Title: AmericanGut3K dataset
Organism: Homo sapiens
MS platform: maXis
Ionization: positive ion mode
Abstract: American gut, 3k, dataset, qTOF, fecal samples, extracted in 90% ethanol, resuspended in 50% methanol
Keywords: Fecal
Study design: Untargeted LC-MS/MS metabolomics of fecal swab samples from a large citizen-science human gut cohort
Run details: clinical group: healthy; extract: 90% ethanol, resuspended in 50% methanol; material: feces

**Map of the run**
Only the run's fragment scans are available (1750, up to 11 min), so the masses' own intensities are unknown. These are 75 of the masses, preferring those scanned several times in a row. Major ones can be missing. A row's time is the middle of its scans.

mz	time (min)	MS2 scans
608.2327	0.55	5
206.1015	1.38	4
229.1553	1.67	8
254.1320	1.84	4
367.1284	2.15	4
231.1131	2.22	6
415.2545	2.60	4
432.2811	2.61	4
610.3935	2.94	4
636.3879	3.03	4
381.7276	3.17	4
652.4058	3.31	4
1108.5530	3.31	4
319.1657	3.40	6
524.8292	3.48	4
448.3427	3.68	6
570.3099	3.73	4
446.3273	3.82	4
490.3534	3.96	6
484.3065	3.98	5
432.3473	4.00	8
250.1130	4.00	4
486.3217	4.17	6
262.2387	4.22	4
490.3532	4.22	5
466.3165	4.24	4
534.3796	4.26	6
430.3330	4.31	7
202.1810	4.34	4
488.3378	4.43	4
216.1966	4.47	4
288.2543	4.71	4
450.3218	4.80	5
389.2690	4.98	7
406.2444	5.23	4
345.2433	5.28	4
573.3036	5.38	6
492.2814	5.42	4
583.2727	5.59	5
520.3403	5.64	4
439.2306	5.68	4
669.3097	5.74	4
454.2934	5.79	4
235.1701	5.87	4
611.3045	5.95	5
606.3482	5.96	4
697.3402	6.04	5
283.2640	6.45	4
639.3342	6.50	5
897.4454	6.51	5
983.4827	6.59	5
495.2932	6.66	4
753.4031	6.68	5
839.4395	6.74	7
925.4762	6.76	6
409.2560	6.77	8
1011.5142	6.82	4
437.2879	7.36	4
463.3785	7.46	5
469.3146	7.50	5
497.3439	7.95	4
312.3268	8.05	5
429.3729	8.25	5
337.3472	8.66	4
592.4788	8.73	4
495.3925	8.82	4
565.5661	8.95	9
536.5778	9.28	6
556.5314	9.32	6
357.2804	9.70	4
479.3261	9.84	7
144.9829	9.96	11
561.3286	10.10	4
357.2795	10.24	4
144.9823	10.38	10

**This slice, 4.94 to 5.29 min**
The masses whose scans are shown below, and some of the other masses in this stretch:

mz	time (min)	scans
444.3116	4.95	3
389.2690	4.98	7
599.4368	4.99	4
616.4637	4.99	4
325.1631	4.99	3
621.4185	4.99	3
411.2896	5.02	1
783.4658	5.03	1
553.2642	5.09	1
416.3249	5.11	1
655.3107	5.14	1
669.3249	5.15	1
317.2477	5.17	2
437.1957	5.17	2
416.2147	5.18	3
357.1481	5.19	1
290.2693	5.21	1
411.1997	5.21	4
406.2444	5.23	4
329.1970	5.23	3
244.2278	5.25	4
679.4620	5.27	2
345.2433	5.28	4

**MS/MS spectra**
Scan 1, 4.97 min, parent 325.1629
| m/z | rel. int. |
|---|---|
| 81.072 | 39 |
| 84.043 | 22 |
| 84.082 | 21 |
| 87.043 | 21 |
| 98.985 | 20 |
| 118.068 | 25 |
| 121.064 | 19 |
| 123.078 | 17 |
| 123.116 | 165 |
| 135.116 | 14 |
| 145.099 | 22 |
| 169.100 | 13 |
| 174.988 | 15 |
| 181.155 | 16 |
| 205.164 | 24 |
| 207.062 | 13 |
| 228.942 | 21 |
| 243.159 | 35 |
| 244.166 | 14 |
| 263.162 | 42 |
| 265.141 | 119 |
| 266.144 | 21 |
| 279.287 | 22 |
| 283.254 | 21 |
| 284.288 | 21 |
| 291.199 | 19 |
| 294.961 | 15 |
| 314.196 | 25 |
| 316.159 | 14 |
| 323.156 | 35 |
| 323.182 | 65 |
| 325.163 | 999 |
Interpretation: Mass differences fit C2H4O2 to 265.141, C6H12O6 to 145.099. Fragments with one fitting formula: 135.116 C10H15+, 87.043 C4H7O2+. No confident formula. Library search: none.

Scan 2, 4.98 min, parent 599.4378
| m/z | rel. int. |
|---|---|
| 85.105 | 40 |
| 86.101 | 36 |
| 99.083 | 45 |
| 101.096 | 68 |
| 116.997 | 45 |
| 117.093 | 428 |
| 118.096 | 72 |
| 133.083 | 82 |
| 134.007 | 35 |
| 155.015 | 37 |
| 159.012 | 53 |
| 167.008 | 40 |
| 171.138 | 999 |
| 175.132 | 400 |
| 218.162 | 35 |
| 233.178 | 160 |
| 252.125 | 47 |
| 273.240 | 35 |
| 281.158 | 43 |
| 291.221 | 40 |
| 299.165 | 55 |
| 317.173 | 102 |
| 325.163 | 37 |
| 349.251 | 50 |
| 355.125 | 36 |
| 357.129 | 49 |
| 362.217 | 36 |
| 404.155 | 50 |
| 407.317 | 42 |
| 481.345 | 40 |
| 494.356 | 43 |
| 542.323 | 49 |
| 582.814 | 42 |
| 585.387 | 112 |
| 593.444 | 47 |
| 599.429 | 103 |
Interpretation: Ion formula probably C30H63O11+.
Ranked candidates for C30H62O11 [M+H]+:
31% PPG (10), CC(O)COC(C)COC(C)COC(C)COC(C)COC(C)COC(C)COC(C)COC(C)COC(C)CO
8% CC(O)COC(C)COC(C)COC(C)COC(C)COCC(C)OCC(C)OCC(C)OCC(C)OCC(C)O
61% other
Fragment ions:
599.429 C30H63O11+ (precursor)
317.173 C19H25O4+
299.165 C19H23O3+
281.158 C12H25O7+
175.132 C9H19O3+
171.138 C10H19O2+
101.096 C6H13O+

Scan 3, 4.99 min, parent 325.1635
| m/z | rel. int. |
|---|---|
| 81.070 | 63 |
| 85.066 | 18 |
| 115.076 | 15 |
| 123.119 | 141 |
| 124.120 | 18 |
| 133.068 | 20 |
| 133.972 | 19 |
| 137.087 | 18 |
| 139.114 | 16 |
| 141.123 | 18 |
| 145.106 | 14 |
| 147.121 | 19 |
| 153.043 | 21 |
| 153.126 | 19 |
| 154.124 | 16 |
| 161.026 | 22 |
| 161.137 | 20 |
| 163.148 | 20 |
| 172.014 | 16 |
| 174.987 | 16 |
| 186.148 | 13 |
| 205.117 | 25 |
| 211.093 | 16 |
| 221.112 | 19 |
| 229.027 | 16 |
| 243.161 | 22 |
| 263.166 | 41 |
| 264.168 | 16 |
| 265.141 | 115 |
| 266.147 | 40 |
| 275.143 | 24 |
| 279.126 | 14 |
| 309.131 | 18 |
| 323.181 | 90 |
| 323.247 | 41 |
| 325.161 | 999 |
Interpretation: Ion formula probably C15H26NaO6+. A better scan would help confirm this.

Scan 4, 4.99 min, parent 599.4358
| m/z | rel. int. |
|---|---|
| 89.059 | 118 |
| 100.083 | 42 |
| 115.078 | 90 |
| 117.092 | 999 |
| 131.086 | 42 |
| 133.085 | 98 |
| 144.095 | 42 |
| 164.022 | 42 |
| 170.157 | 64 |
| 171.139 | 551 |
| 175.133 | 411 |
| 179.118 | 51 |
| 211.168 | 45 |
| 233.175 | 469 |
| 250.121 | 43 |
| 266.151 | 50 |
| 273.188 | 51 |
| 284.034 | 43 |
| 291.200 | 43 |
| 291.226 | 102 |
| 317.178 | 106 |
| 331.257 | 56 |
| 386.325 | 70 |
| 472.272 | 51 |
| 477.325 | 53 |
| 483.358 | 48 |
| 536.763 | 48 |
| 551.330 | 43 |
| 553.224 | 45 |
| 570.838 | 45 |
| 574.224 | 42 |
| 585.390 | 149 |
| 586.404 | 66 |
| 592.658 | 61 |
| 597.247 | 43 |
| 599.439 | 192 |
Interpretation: Tentatively PPG (10), CC(O)COC(C)COC(C)COC(C)COC(C)COC(C)COC(C)COC(C)COC(C)COC(C)CO (C30H62O11, [M+H]+).
Ranked candidates for C30H62O11 [M+H]+:
52% PPG (10), CC(O)COC(C)COC(C)COC(C)COC(C)COC(C)COC(C)COC(C)COC(C)COC(C)CO
16% CC(O)COC(C)COC(C)COC(C)COC(C)COCC(C)OCC(C)OCC(C)OCC(C)OCC(C)O
32% other
Fragment ions:
599.439 C30H63O11+ (precursor)
233.175 C12H25O4+
211.168 C13H23O2+
175.133 C9H19O3+
131.086 C10H11+
117.092 C6H13O2+
89.059 C4H9O2+

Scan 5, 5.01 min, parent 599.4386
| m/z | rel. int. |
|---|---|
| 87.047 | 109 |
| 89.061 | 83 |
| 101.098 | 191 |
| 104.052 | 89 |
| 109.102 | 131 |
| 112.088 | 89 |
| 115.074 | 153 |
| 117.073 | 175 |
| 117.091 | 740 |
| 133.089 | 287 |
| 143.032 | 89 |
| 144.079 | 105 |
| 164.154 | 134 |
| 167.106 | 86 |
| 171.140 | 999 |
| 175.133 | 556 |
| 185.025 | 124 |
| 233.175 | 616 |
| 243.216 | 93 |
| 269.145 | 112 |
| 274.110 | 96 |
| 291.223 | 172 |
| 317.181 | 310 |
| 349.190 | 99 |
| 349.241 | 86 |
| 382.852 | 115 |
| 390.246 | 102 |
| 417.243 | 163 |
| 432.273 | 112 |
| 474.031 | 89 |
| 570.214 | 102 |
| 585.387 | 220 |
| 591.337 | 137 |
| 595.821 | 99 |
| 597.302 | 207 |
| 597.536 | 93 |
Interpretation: Ion formula C30H63O11+; adduct and structure open. A better scan would help confirm this. Some main peaks are unassigned, so the spectrum may be mixed.

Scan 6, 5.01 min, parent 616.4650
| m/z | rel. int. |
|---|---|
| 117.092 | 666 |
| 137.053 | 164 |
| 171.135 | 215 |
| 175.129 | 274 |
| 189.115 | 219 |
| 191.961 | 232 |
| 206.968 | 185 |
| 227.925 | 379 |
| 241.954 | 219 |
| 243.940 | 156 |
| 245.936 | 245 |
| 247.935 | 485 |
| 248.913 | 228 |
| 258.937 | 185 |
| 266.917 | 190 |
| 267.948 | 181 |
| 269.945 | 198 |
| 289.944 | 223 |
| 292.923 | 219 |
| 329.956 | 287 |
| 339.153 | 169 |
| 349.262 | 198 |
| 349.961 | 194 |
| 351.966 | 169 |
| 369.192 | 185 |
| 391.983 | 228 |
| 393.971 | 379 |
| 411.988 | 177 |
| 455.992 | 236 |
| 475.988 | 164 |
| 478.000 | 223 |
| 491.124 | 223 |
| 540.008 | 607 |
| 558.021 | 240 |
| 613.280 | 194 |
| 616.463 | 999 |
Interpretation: Ion formula probably C30H66NO11+. A better scan would help confirm this. Some main peaks are unassigned, so the spectrum may be mixed.

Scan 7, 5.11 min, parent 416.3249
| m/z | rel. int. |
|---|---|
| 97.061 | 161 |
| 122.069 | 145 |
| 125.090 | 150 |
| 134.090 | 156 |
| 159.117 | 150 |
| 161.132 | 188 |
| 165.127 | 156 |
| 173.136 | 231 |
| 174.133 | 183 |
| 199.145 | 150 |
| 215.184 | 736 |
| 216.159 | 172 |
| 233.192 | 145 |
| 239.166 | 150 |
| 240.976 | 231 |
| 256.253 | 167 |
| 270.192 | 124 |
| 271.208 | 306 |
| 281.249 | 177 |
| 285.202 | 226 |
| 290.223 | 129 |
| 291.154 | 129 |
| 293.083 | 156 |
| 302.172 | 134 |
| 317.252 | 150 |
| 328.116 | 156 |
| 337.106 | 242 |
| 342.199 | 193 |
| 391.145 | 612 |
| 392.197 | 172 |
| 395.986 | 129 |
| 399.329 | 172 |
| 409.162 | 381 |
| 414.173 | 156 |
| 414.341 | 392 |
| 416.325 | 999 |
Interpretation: Fragments with one fitting formula: 161.132 C12H17+, 159.117 C12H15+. No confident formula. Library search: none.

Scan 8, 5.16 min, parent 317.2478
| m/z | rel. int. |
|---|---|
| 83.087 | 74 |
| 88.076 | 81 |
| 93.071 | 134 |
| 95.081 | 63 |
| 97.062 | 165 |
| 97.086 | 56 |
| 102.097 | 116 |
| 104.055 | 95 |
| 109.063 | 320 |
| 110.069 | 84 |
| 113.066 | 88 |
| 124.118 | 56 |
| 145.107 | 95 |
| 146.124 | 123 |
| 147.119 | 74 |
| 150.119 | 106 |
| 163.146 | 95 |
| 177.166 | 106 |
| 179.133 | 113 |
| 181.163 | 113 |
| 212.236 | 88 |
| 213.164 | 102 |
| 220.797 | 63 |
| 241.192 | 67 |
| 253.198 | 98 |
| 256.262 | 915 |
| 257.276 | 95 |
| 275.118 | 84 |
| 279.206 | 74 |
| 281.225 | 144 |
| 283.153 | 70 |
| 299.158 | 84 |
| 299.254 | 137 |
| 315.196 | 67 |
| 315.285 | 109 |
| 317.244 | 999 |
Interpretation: Fragments with one fitting formula: 88.076 C4H10NO+. No confident formula. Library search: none.

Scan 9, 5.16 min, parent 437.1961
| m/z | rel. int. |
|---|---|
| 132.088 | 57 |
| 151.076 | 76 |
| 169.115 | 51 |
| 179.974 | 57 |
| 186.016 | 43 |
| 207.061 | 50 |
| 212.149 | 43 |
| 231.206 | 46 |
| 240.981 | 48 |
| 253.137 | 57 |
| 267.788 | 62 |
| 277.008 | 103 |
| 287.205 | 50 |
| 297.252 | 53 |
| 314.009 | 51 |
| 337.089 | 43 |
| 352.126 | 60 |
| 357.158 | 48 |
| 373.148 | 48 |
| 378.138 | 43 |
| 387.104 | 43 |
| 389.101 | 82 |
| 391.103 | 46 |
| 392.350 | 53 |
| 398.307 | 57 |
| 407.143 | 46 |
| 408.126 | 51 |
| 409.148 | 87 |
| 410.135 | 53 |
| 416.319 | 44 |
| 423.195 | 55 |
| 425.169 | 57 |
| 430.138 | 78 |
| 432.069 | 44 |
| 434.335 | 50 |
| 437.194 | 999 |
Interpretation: Ion formula probably C24H30NaO6+. A better scan would help confirm this.

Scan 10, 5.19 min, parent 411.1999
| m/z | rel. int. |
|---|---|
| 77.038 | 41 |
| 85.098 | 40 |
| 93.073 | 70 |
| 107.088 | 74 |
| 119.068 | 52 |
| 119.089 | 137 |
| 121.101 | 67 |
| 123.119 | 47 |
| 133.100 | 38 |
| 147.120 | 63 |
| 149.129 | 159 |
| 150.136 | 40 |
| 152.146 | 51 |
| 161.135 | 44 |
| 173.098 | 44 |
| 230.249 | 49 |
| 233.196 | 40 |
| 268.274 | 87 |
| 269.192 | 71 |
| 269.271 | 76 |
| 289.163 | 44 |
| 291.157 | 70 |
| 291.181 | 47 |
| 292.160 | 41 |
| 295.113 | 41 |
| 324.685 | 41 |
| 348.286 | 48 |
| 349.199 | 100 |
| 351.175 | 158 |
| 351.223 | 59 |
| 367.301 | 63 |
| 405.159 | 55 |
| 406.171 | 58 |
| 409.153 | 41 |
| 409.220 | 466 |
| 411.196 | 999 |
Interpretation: Ion formula C19H32NaO8+; adduct and structure open. A better scan would help confirm this.

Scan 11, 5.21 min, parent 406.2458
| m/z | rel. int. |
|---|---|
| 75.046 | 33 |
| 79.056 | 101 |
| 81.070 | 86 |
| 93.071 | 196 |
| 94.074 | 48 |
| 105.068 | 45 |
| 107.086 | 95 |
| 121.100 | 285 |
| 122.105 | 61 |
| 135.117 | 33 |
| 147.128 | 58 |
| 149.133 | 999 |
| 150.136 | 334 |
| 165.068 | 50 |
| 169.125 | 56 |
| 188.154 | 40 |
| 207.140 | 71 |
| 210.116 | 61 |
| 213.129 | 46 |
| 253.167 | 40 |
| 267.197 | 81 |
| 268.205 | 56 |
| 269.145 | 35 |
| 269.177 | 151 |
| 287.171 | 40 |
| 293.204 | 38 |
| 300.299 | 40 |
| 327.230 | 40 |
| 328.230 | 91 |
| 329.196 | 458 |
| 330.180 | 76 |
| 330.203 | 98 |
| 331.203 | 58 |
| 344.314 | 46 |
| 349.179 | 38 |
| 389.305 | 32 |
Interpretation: Ion formula probably C19H36NO8+. A better scan would help confirm this.
Fragment ions:
329.196 C17H29O6+ (loss of C2H7NO2)
269.177 C18H23NO+•
149.133 C11H17+
121.100 C9H13+
93.071 C7H9+
81.070 C6H9+

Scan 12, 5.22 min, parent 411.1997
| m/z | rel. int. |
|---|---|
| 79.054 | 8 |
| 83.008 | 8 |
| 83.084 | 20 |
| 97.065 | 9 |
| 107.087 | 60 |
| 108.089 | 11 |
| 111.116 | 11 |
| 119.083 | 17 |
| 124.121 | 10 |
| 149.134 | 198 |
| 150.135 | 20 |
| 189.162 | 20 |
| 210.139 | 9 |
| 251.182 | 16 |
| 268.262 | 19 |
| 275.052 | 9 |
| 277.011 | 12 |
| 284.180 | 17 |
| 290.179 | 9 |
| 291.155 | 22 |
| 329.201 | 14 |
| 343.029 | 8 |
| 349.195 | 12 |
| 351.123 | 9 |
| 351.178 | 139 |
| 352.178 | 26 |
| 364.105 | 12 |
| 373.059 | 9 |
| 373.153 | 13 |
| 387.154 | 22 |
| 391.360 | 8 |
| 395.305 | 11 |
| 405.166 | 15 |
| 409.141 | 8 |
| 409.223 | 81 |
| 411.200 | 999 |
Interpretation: Ion formula C19H32NaO8+; adduct and structure open. A better scan would help confirm this.

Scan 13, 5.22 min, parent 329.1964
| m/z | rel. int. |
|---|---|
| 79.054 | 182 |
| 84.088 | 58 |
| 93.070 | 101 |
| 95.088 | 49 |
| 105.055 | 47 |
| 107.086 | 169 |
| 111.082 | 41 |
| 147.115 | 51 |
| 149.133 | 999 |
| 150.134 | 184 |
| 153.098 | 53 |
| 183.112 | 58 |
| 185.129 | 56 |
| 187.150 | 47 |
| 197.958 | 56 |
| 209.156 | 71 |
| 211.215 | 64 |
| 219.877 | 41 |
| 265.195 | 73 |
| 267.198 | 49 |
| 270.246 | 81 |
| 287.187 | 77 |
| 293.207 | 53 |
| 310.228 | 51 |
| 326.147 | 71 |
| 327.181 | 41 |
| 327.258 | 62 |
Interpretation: Likely formula C17H28O6 ([M+H]+, ion C17H29O6+). A better scan would help confirm this.
Fragment ions:
149.133 C11H17+
105.055 C4H9O3+
93.070 C7H9+
79.054 C6H7+

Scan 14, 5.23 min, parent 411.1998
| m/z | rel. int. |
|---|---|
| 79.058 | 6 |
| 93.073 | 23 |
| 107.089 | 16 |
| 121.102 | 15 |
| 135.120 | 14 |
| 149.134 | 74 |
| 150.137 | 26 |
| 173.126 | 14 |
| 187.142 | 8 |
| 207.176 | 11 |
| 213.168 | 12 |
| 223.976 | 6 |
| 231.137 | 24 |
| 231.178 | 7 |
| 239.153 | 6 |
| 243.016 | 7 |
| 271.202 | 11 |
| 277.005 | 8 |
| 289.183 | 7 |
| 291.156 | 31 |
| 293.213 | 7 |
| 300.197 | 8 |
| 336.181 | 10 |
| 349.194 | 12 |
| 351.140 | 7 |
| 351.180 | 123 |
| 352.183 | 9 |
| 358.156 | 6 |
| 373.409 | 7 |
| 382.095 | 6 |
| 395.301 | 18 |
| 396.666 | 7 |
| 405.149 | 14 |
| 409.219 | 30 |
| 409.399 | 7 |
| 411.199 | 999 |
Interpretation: Ion formula probably C19H32NaO8+. A better scan would help confirm this.

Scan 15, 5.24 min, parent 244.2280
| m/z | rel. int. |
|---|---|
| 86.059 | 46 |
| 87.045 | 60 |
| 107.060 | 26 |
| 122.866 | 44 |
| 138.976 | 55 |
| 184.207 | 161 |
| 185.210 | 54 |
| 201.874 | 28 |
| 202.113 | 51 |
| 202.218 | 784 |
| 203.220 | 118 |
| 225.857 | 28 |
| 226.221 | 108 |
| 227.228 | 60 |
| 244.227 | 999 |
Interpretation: Ion formula C14H30NO2+; adduct and structure open. A better scan would help confirm this.

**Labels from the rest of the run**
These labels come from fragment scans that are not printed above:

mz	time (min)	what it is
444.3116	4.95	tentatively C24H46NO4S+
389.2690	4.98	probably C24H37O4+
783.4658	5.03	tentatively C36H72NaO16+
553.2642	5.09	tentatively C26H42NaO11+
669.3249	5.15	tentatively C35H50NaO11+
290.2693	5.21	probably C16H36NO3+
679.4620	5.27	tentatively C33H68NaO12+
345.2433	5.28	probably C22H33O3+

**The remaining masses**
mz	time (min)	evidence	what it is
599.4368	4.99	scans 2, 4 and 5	tentatively PPG (10), C30H62O11 [M+H]+, usually a lab contaminant
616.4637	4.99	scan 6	tentatively C30H66NO11+ (the spectrum may be mixed)
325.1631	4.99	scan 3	tentatively C15H26NaO6+
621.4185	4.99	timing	probably [M+Na]+ of the molecule that gives 599.4368 (tentatively PPG (10)), usually a lab contaminant
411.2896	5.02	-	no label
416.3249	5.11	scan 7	no label
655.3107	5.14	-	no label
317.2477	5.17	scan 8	no label
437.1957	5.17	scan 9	tentatively C24H30NaO6+
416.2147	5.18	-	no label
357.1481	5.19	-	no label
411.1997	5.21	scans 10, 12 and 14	probably C19H32NaO8+
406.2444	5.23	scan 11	tentatively C19H36NO8+
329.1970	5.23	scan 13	probably C17H28O6 [M+H]+
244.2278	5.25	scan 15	probably C14H30NO2+

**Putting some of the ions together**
- At 4.99 min, 2 masses probably come from one molecule, tentatively PPG (10) (C30H62O11), usually a lab contaminant: 599.4368 [M+H]+ and 621.4185 [M+Na]+.